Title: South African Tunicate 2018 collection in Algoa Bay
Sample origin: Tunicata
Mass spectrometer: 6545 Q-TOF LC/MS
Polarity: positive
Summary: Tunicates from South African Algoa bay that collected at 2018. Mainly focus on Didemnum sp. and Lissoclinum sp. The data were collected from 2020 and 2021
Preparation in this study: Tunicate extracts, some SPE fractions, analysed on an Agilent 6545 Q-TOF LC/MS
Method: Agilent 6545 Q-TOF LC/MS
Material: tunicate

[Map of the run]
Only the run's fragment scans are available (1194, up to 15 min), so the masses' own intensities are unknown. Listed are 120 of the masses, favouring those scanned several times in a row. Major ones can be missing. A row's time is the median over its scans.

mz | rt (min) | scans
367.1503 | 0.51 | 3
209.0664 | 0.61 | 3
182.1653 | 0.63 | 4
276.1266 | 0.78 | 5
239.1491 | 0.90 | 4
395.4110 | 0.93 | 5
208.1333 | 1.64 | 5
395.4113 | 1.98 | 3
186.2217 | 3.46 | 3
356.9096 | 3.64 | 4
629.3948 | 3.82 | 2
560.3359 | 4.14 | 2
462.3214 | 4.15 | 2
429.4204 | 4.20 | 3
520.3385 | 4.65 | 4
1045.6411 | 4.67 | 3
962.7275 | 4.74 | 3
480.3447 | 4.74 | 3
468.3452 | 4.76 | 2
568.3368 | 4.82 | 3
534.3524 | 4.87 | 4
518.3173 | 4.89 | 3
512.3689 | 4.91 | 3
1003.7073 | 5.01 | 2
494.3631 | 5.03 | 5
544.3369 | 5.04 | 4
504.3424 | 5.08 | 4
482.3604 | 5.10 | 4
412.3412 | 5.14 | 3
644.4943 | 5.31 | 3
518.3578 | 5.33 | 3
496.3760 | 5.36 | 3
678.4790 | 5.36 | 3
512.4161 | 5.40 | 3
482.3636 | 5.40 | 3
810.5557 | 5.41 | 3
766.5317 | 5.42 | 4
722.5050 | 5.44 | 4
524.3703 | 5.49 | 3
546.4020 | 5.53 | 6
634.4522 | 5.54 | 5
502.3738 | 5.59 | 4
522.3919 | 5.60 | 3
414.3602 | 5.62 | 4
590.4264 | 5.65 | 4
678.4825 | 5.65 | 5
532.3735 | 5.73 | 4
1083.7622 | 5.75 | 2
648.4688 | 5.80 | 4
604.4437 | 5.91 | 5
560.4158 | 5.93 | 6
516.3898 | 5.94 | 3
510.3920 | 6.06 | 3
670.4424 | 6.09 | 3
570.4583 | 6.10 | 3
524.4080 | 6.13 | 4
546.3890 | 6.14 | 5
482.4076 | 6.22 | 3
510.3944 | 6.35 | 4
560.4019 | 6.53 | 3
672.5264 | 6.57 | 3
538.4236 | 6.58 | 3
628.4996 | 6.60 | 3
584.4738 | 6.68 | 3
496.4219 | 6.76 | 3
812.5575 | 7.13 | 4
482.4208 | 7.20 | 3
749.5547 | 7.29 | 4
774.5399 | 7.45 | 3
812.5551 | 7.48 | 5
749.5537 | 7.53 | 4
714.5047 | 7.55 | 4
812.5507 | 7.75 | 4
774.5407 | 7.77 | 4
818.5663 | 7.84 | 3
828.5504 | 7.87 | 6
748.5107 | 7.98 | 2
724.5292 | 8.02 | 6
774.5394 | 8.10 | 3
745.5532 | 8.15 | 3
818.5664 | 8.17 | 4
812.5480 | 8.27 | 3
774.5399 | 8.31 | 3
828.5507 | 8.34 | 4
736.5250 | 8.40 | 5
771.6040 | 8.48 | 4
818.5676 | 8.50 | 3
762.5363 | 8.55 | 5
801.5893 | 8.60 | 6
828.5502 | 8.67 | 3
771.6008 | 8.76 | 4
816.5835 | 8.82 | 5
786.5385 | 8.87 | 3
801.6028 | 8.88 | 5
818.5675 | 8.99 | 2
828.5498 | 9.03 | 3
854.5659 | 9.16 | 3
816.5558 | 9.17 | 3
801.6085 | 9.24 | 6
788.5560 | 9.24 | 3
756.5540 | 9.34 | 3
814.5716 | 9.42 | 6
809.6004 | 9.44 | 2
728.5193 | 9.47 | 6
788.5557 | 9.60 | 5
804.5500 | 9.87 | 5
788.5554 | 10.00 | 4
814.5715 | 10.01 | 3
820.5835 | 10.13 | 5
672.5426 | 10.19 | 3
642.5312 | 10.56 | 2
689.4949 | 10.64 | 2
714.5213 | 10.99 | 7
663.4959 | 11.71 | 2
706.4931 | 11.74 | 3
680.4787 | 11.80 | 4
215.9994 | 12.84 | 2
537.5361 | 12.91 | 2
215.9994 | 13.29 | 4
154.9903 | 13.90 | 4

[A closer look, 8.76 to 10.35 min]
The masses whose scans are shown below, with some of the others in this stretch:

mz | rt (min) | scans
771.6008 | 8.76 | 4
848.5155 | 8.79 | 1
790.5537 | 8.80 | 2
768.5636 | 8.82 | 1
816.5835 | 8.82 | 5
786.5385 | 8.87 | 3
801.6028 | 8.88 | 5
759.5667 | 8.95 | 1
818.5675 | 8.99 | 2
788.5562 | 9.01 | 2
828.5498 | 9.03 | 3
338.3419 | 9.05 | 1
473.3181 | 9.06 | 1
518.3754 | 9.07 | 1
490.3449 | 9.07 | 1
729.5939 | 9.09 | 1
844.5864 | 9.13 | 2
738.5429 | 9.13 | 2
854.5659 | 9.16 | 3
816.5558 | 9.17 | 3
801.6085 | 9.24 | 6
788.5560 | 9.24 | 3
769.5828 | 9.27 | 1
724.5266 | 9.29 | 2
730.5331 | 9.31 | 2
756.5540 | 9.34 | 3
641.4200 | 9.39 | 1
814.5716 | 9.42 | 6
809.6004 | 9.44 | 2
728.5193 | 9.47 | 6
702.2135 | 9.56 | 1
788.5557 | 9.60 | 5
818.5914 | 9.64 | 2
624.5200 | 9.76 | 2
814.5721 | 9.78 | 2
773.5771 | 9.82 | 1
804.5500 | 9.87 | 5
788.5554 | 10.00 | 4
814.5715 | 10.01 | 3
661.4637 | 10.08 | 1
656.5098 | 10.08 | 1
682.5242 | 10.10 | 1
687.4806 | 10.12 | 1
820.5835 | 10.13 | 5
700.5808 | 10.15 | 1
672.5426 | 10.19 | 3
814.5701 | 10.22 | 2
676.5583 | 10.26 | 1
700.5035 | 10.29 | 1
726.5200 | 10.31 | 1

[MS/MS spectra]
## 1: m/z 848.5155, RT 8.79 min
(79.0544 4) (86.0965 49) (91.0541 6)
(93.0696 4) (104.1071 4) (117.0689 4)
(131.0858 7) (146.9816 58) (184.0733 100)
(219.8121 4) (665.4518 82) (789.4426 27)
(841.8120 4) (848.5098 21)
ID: Composition C48H76NNaO8P+; not identified further. (p = 0.96). Class: Glycerophospholipids.
Peaks:
- m/z 789.4426 C45H67NaO8P+ (C3H9N lost)
- m/z 146.9816 C2H5NaO4P+
- m/z 131.0858 C10H11+
- m/z 104.1071 C5H14NO+
- m/z 93.0696 C7H9+
- m/z 91.0541 C7H7+
- m/z 86.0965 C5H12N+

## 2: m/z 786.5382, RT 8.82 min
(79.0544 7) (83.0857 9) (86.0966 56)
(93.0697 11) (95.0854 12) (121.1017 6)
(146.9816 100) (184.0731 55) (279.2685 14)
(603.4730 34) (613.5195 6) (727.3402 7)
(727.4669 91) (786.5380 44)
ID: Ion formula probably C44H78NNaO7P+. (p = 0.74).
Peaks:
- m/z 786.5380 precursor
- m/z 727.4669 C41H69NaO7P+ (C3H9N lost)
- m/z 279.2685 C19H35O+
- m/z 146.9816 C2H5NaO4P+
- m/z 121.1017 C9H13+
- m/z 95.0854 C7H11+
- m/z 93.0697 C7H9+
- m/z 86.0966 C5H12N+
- m/z 83.0857 C6H11+
- m/z 79.0544 C6H7+

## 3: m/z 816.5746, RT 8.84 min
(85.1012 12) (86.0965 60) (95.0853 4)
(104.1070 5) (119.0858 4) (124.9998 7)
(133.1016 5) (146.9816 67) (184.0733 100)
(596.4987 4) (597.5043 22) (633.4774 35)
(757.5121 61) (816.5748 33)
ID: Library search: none. No confident formula. By mass alone: 133.1016 C10H13+, 104.1070 C5H14NO+, 86.0965 C5H12N+, 85.1012 C6H13+.

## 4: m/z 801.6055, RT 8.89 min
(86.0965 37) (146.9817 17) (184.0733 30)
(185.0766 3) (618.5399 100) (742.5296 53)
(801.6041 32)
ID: Ion C42H87N2NaO8P+, likely [M+Na]+ of C42H87N2O8P; structure open. A better scan would help confirm this. (p = 0.71).
Peaks:
- m/z 801.6041 precursor
- m/z 146.9817 C2H5NaO4P+
- m/z 86.0965 C5H12N+

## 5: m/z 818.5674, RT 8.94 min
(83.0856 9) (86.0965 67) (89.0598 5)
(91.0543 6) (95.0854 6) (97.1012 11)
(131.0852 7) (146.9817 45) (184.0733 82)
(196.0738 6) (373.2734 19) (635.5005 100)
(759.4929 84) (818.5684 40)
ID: Ion C45H82NNaO8P+, likely [M+Na]+ of C45H82NO8P; structure open. (p = 0.81). Class: Glycerophospholipids.
Peaks:
- m/z 818.5684 precursor
- m/z 759.4929 C42H73NaO8P+ (C3H9N lost)
- m/z 146.9817 C2H5NaO4P+
- m/z 131.0852 C10H11+
- m/z 97.1012 C7H13+
- m/z 95.0854 C7H11+
- m/z 91.0543 C7H7+
- m/z 86.0965 C5H12N+
- m/z 83.0856 C6H11+

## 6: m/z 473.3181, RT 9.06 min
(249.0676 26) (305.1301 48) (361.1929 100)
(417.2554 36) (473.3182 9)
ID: Ion C29H46O3P+, likely [M+H]+ of C29H45O3P; structure open. (p = 0.93). Class: Benzene and substituted derivatives.
Peaks:
- m/z 473.3182 precursor
- m/z 417.2554 C25H38O3P+ (C4H8 lost)
- m/z 361.1929 C21H30O3P+
- m/z 305.1301 C17H22O3P+
- m/z 249.0676 C13H14O3P+
Candidates for C29H45O3P [M+H]+, with the chance of each:
- CC(C)(C)c1ccc(OP(C)(=O)Oc2ccc(C(C)(C)C)cc2C(C)(C)C)c(C(C)(C)C)c1: 25%
- bis(2,4-ditert-butylphenyl) methyl phosphite, COP(Oc1ccc(C(C)(C)C)cc1C(C)(C)C)Oc1ccc(C(C)(C)C)cc1C(C)(C)C: 14%
- Cc1cc(C(C)(C)C)c(OP(O)Oc2ccc(C(C)(C)C)cc2C(C)(C)C)c(C(C)(C)C)c1: 11%
- not listed: 50%

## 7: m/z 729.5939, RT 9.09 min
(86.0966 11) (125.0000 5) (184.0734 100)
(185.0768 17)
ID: [M+H]+ of SM 36:2;O2, C41H81N2O6P (rule-based lipid annotation). Sum composition; the individual chains are not resolved.
Peaks:
- m/z 125.0000 C2H6O4P+
- m/z 86.0966 C5H12N+

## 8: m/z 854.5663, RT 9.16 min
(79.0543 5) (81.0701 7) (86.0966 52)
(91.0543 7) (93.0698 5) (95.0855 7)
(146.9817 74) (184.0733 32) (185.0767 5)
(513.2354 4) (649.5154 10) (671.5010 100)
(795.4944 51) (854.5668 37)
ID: Ion C48H82NNaO8P+, likely [M+Na]+ of C48H82NO8P; structure open. (p = 0.93). Class: Glycerophospholipids.
Peaks:
- m/z 854.5668 precursor
- m/z 795.4944 C45H73NaO8P+ (C3H9N lost)
- m/z 146.9817 C2H5NaO4P+
- m/z 95.0855 C7H11+
- m/z 93.0698 C7H9+
- m/z 91.0543 C7H7+
- m/z 86.0966 C5H12N+
- m/z 81.0701 C6H9+
- m/z 79.0543 C6H7+

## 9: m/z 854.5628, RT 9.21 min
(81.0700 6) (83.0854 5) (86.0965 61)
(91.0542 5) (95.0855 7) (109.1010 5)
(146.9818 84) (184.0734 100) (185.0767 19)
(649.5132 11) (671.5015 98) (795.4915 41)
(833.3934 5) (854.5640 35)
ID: Composition C48H82NNaO8P+; not identified further. (p = 0.94). Class: Glycerophospholipids.
Peaks:
- m/z 854.5640 precursor
- m/z 795.4915 C45H73NaO8P+ (C3H9N lost)
- m/z 146.9818 C2H5NaO4P+
- m/z 109.1010 C8H13+
- m/z 95.0855 C7H11+
- m/z 91.0542 C7H7+
- m/z 86.0965 C5H12N+
- m/z 83.0854 C6H11+
- m/z 81.0700 C6H9+

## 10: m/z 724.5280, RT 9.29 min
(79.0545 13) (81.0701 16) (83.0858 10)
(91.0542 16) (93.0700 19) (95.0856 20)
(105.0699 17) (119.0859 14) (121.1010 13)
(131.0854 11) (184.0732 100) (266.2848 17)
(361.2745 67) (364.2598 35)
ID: Composition C41H75NO7P+; not identified further. (p = 1.00). Class: Glycerophospholipids.
Peaks:
- m/z 364.2598 C18H39NO4P+
- m/z 361.2745 C23H37O3+
- m/z 266.2848 C18H36N+
- m/z 131.0854 C10H11+
- m/z 121.1010 C9H13+
- m/z 119.0859 C9H11+
- m/z 105.0699 C8H9+
- m/z 95.0856 C7H11+
- m/z 93.0700 C7H9+
- m/z 91.0542 C7H7+
- m/z 83.0858 C6H11+
- m/z 81.0701 C6H9+
- m/z 79.0545 C6H7+

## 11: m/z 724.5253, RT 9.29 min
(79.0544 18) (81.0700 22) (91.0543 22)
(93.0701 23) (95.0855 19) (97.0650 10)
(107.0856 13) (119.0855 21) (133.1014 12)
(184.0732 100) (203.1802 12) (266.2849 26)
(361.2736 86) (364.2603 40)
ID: Composition C41H75NO7P+; not identified further. (p = 1.00). Class: Glycerophospholipids.
Peaks:
- m/z 364.2603 C18H39NO4P+
- m/z 361.2736 C23H37O3+
- m/z 266.2849 C18H36N+
- m/z 203.1802 C15H23+
- m/z 133.1014 C10H13+
- m/z 119.0855 C9H11+
- m/z 107.0856 C8H11+
- m/z 97.0650 C6H9O+
- m/z 95.0855 C7H11+
- m/z 93.0701 C7H9+
- m/z 91.0543 C7H7+
- m/z 81.0700 C6H9+
- m/z 79.0544 C6H7+

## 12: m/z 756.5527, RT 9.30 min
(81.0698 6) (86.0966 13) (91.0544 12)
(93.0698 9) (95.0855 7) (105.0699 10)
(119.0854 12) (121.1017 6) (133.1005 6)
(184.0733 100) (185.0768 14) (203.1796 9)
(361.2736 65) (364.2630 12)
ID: PC 34:3, C42H78NO8P, [M+H]+; phosphatidylcholine by its class-specific fragments. Sum composition; the individual chains are not resolved.
Peaks:
- m/z 361.2736 C23H37O3+
- m/z 203.1796 C15H23+
- m/z 133.1005 C10H13+
- m/z 121.1017 C9H13+
- m/z 119.0854 C9H11+
- m/z 105.0699 C8H9+
- m/z 95.0855 C7H11+
- m/z 93.0698 C7H9+
- m/z 91.0544 C7H7+
- m/z 86.0966 C5H12N+
- m/z 81.0698 C6H9+

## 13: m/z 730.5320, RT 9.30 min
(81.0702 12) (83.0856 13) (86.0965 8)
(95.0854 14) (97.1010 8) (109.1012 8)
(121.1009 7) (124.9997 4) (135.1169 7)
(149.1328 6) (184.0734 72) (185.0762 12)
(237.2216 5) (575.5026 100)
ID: Ion formula probably C40H77NO8P+.
Peaks:
- m/z 575.5026 C37H67O4+
- m/z 237.2216 C16H29O+
- m/z 149.1328 C11H17+
- m/z 135.1169 C10H15+
- m/z 124.9997 C2H6O4P+
- m/z 121.1009 C9H13+
- m/z 109.1012 C8H13+
- m/z 97.1010 C7H13+
- m/z 95.0854 C7H11+
- m/z 86.0965 C5H12N+
- m/z 83.0856 C6H11+
- m/z 81.0702 C6H9+

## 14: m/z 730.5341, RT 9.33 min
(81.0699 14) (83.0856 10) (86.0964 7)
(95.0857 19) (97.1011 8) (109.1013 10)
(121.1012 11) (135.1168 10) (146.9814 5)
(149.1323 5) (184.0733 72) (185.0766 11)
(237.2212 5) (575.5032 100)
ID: Ion formula probably C40H77NO8P+.
Peaks:
- m/z 575.5032 C37H67O4+
- m/z 237.2212 C16H29O+
- m/z 149.1323 C11H17+
- m/z 135.1168 C10H15+
- m/z 121.1012 C9H13+
- m/z 109.1013 C8H13+
- m/z 97.1011 C7H13+
- m/z 95.0857 C7H11+
- m/z 86.0964 C5H12N+
- m/z 83.0856 C6H11+
- m/z 81.0699 C6H9+

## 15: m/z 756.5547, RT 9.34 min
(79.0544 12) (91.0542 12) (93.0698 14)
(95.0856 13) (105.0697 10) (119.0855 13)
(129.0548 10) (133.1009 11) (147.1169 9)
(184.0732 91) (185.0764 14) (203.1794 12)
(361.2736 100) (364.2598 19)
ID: Fragments are those of a phosphatidylcholine. Mass fits PC 34:3, C42H78NO8P, as [M+H]+.
Peaks:
- m/z 364.2598 C18H39NO4P+
- m/z 361.2736 C23H37O3+
- m/z 203.1794 C15H23+
- m/z 147.1169 C11H15+
- m/z 133.1009 C10H13+
- m/z 129.0548 C6H9O3+
- m/z 119.0855 C9H11+
- m/z 105.0697 C8H9+
- m/z 95.0856 C7H11+
- m/z 93.0698 C7H9+
- m/z 91.0542 C7H7+
- m/z 79.0544 C6H7+

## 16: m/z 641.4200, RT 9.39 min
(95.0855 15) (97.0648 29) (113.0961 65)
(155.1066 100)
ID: [M+H]+ of C42H56O5; best candidate, uncertain: Crassostreaxanthin A acetate, CC(=O)CC1CC(C)C(C)(CC(=O)C(C)=CC=CC(C)=CC=CC=C(C)C=CC=C(C)C#CC2=C(C)CC(OC(C)=O)CC2(C)C)O1. (p = 0.66).
Peaks:
- m/z 155.1066 C9H15O2+
- m/z 113.0961 C7H13O+
- m/z 97.0648 C6H9O+
- m/z 95.0855 C7H11+
Candidates for C42H56O5 [M+H]+, with the chance of each:
- Crassostreaxanthin A acetate, CC(=O)CC1CC(C)C(C)(CC(=O)C(C)=CC=CC(C)=CC=CC=C(C)C=CC=C(C)C#CC2=C(C)CC(OC(C)=O)CC2(C)C)O1: 66%
- not listed: 34%

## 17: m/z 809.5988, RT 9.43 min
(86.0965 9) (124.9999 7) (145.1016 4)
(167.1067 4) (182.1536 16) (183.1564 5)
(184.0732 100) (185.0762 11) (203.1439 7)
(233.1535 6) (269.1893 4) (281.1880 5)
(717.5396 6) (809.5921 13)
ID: Tentatively the lipid PC 34:1;O2 (C42H82NO10P, [M+NH4]+). (p = 0.56).
Peaks:
- m/z 809.5921 precursor
- m/z 281.1880 C13H30O4P+
- m/z 233.1535 C15H21O2+
- m/z 203.1439 C14H19O+
- m/z 182.1536 C11H20NO+
- m/z 167.1067 C10H15O2+
- m/z 145.1016 C11H13+
- m/z 124.9999 C2H6O4P+
- m/z 86.0965 C5H12N+

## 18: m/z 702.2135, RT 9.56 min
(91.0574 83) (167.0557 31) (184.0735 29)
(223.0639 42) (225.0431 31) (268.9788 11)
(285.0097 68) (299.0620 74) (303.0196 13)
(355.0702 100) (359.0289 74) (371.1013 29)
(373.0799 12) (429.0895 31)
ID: Reads as siloxane background ion. (p = 0.95)

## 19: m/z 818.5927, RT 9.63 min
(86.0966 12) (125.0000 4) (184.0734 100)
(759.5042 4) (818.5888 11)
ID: Likely the lipid PC 36:2;O2 (C44H84NO10P, [M+H]+). (p = 0.81).
Peaks:
- m/z 818.5888 precursor
- m/z 125.0000 C2H6O4P+
- m/z 86.0966 C5H12N+

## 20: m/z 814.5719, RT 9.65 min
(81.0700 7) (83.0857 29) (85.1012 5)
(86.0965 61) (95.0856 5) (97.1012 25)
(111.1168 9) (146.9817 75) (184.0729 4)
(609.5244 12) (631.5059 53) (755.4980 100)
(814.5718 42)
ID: Likely the lipid PC O-38:6 (C46H82NO7P, [M+Na]+). (p = 0.88).
Peaks:
- m/z 814.5718 precursor
- m/z 755.4980 C43H73NaO7P+ (C3H9N lost)
- m/z 146.9817 C2H5NaO4P+
- m/z 111.1168 C8H15+
- m/z 97.1012 C7H13+
- m/z 95.0856 C7H11+
- m/z 86.0965 C5H12N+
- m/z 85.1012 C6H13+
- m/z 83.0857 C6H11+
- m/z 81.0700 C6H9+

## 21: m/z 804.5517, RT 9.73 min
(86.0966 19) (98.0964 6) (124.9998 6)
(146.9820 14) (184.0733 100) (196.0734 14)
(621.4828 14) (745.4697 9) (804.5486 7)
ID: Lipid PC 38:7 (C46H78NO8P, [M+H]+); chains and positions are not fixed. (p = 0.91).
Peaks:
- m/z 804.5486 precursor
- m/z 196.0734 C6H15NO4P+
- m/z 124.9998 C2H6O4P+
- m/z 98.0964 C6H12N+
- m/z 86.0966 C5H12N+

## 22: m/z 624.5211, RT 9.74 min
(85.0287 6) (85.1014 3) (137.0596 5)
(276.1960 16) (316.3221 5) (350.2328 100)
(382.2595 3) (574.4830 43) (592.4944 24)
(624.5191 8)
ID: Ion formula probably C37H70NO6+. Some main peaks are unassigned, so the spectrum may be mixed.

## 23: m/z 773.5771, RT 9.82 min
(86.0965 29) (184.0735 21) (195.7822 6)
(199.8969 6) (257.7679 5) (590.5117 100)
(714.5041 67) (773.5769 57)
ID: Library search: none. No confident formula. Losses from the precursor: C3H9N to 714.5041. By mass alone: 86.0965 C5H12N+.

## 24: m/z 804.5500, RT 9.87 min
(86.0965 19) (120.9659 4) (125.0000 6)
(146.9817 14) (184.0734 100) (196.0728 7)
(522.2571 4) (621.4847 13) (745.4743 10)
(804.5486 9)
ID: Lipid PC 38:7 (C46H78NO8P, [M+H]+); chains and positions are not fixed. (p = 0.91).
Peaks:
- m/z 804.5486 precursor
- m/z 196.0728 C6H15NO4P+
- m/z 125.0000 C2H6O4P+
- m/z 86.0965 C5H12N+

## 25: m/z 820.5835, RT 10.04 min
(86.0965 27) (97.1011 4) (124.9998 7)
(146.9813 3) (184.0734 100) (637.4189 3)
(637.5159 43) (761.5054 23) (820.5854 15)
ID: Ion C47H83NO8P+, likely [M+H]+ of C47H82NO8P; structure open. (p = 0.89). Class: Glycerophospholipids. A better scan would help confirm this.
Peaks:
- m/z 820.5854 precursor
- m/z 124.9998 C2H6O4P+
- m/z 86.0965 C5H12N+

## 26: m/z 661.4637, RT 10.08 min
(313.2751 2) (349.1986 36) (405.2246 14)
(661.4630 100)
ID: Ion C37H66NaO8+, likely [M+Na]+ of C37H66O8; structure open. (p = 0.98). Class: Fatty Acyls.
Peaks:
- m/z 661.4630 precursor
- m/z 405.2246 C21H34NaO6+
- m/z 349.1986 C18H30NaO5+
- m/z 313.2751 C19H37O3+
Candidates for C37H66O8 [M+Na]+, with the chance of each:
- CCCCCC(O)C=CC1C(O)CC(O)C1CC=CCC(=O)OCC(O)COC(=O)CCCCCCCCCCCCC(C)C: 16%
- CCCCCCCCCCCCCCCC(=O)OCC(O)COC(=O)CC=CCC1C(O)CC(O)C1C=CC(O)CCCCC: 9%
- CCCCCC(O)C=CC1C(O)CC(O)C1CC=CCC(=O)OC(CO)COC(=O)CCCCCCCCCCCCC(C)C: 3%
- CCCCCCCCCCCCCCCC(=O)OCC(CO)OC(=O)CC=CCC1C(O)CC(O)C1C=CC(O)CCCCC: 3%
- not listed: 69%

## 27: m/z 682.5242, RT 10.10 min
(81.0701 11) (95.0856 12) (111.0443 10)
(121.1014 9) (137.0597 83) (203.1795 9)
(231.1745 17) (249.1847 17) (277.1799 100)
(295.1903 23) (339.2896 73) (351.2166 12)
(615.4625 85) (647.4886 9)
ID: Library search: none. Candidate ion formulas, none certain: C39H72NO8+ 0.57. Under C39H72NO8+: peaks explained: 647.4886 C39H67O7+, 615.4625 C38H63O6+, 351.2166 C20H31O5+, 339.2896 C21H39O3+, 295.1903 C17H27O4+, 277.1799 C17H25O3+, 249.1847 C16H25O2+, 231.1745 C16H23O+, 203.1795 C15H23+, 137.0597 C8H9O2+, 121.1014 C9H13+, 111.0443 C6H7O2+, 95.0856 C7H11+, 81.0701 C6H9+.

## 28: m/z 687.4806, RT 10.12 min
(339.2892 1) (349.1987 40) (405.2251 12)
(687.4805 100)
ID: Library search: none. Candidate ion formulas, none certain: C41H67O8+ 0.24; C39H68NaO8+ 0.21.

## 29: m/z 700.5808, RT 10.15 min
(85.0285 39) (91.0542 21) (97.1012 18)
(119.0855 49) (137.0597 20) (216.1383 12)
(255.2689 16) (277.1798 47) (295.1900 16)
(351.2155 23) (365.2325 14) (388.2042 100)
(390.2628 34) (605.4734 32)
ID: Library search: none. No confident formula. By mass alone: 119.0855 C9H11+, 97.1012 C7H13+, 91.0542 C7H7+, 85.0285 C4H5O2+.

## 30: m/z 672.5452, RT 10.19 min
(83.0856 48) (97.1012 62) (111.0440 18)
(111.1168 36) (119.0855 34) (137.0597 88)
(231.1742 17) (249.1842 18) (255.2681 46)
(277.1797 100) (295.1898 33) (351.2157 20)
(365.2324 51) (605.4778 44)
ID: Ion C38H74NO8+, likely [M+NH4]+ of C38H70O8; structure open. (p = 0.98).
Peaks:
- m/z 605.4778 C37H65O6+
- m/z 365.2324 C21H33O5+
- m/z 351.2157 C20H31O5+
- m/z 295.1898 C17H27O4+
- m/z 277.1797 C17H25O3+
- m/z 255.2681 C17H35O+
- m/z 249.1842 C16H25O2+
- m/z 231.1742 C16H23O+
- m/z 137.0597 C8H9O2+
- m/z 119.0855 C9H11+
- m/z 111.1168 C8H15+
- m/z 111.0440 C6H7O2+
- m/z 97.1012 C7H13+
- m/z 83.0856 C6H11+

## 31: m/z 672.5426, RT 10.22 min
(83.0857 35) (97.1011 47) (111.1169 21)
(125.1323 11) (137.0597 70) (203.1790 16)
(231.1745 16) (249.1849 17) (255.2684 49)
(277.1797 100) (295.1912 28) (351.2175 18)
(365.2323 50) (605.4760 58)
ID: Ion C38H74NO8+, likely [M+NH4]+ of C38H70O8; structure open. (p = 0.98).
Peaks:
- m/z 605.4760 C37H65O6+
- m/z 365.2323 C21H33O5+
- m/z 351.2175 C20H31O5+
- m/z 295.1912 C17H27O4+
- m/z 277.1797 C17H25O3+
- m/z 255.2684 C17H35O+
- m/z 249.1849 C16H25O2+
- m/z 231.1745 C16H23O+
- m/z 203.1790 C15H23+
- m/z 137.0597 C8H9O2+
- m/z 125.1323 C9H17+
- m/z 111.1169 C8H15+
- m/z 97.1011 C7H13+
- m/z 83.0857 C6H11+

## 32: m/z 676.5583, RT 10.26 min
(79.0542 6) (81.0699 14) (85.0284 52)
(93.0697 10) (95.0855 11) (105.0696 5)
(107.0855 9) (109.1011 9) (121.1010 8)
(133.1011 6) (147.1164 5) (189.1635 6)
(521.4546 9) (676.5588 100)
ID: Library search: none. No confident formula. By mass alone: 147.1164 C11H15+, 133.1011 C10H13+, 121.1010 C9H13+, 109.1011 C8H13+, 107.0855 C8H11+, 105.0696 C8H9+, 95.0855 C7H11+, 93.0697 C7H9+, 85.0284 C4H5O2+, 81.0699 C6H9+, 79.0542 C6H7+.

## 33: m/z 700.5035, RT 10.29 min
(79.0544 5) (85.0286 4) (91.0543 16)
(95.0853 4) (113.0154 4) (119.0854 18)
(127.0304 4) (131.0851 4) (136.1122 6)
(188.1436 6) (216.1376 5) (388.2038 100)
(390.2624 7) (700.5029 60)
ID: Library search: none. No confident formula. By mass alone: 136.1122 C9H14N+, 119.0854 C9H11+, 91.0543 C7H7+, 79.0544 C6H7+.

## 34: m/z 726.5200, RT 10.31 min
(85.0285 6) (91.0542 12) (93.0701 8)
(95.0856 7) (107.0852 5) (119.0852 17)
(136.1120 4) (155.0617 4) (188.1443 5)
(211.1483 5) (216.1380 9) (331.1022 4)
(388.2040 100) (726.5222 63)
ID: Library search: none. No confident formula. By mass alone: 119.0852 C9H11+, 107.0852 C8H11+, 95.0856 C7H11+, 93.0701 C7H9+, 91.0542 C7H7+, 85.0285 C4H5O2+.

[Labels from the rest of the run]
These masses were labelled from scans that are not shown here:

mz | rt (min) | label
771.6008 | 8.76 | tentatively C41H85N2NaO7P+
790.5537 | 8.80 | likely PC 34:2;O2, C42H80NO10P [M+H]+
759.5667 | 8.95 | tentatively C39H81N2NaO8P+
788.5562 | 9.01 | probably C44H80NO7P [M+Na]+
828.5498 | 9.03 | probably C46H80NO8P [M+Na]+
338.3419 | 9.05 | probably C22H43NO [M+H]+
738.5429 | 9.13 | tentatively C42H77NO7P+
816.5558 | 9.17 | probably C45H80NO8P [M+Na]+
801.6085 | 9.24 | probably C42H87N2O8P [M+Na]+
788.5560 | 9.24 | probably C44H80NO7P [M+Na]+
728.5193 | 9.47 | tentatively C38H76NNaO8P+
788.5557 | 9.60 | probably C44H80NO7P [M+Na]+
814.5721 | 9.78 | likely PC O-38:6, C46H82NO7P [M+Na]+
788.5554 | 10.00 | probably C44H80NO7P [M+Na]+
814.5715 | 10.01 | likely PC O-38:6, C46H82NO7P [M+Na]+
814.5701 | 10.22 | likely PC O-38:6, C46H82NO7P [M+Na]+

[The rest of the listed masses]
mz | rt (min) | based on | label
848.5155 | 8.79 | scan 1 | C48H76NNaO8P+
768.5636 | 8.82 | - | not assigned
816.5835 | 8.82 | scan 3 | not assigned
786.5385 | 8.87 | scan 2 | tentatively C44H78NNaO7P+
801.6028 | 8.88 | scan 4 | probably C42H87N2O8P [M+Na]+
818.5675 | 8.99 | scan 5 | probably C45H82NO8P [M+Na]+
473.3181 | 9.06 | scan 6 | probably C29H45O3P [M+H]+
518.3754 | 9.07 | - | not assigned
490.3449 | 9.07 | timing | probably [M+NH4]+ of the molecule that gives 473.3181 (C29H45O3P)
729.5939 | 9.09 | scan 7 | SM 36:2;O2, C41H81N2O6P [M+H]+
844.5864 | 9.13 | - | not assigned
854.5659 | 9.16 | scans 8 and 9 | probably C48H82NO8P [M+Na]+
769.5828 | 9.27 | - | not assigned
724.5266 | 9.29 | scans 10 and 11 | C41H75NO7P+
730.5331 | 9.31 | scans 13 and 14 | tentatively C40H77NO8P+
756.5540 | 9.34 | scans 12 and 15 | PC 34:3, C42H78NO8P [M+H]+
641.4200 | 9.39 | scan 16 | tentatively Crassostreaxanthin A acetate, C42H56O5 [M+H]+
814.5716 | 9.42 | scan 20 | likely PC O-38:6, C46H82NO7P [M+Na]+
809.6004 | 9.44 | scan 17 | tentatively PC 34:1;O2, C42H82NO10P [M+NH4]+
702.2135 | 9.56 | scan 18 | probably a siloxane background ion
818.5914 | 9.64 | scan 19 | likely PC 36:2;O2, C44H84NO10P [M+H]+
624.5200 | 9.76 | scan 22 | tentatively C37H70NO6+ (the spectrum may be mixed)
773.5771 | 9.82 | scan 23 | not assigned
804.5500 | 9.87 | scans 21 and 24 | PC 38:7, C46H78NO8P [M+H]+
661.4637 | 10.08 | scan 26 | probably C37H66O8 [M+Na]+
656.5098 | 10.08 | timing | probably [M+NH4]+ of the molecule that gives 661.4637 (C37H66O8)
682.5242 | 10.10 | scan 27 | not assigned
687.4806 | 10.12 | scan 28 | not assigned
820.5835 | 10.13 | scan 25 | probably C47H82NO8P [M+H]+
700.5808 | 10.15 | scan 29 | not assigned
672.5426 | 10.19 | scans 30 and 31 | probably C38H70O8 [M+NH4]+
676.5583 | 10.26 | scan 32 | not assigned
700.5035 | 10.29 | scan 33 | not assigned
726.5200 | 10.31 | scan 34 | not assigned

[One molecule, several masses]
- At 9.06 min, 2 masses probably come from one molecule, C29H45O3P: 473.3181 [M+H]+ and 490.3449 [M+NH4]+.
- At 10.08 min, 2 masses probably come from one molecule, C37H66O8: 661.4637 [M+Na]+ and 656.5098 [M+NH4]+.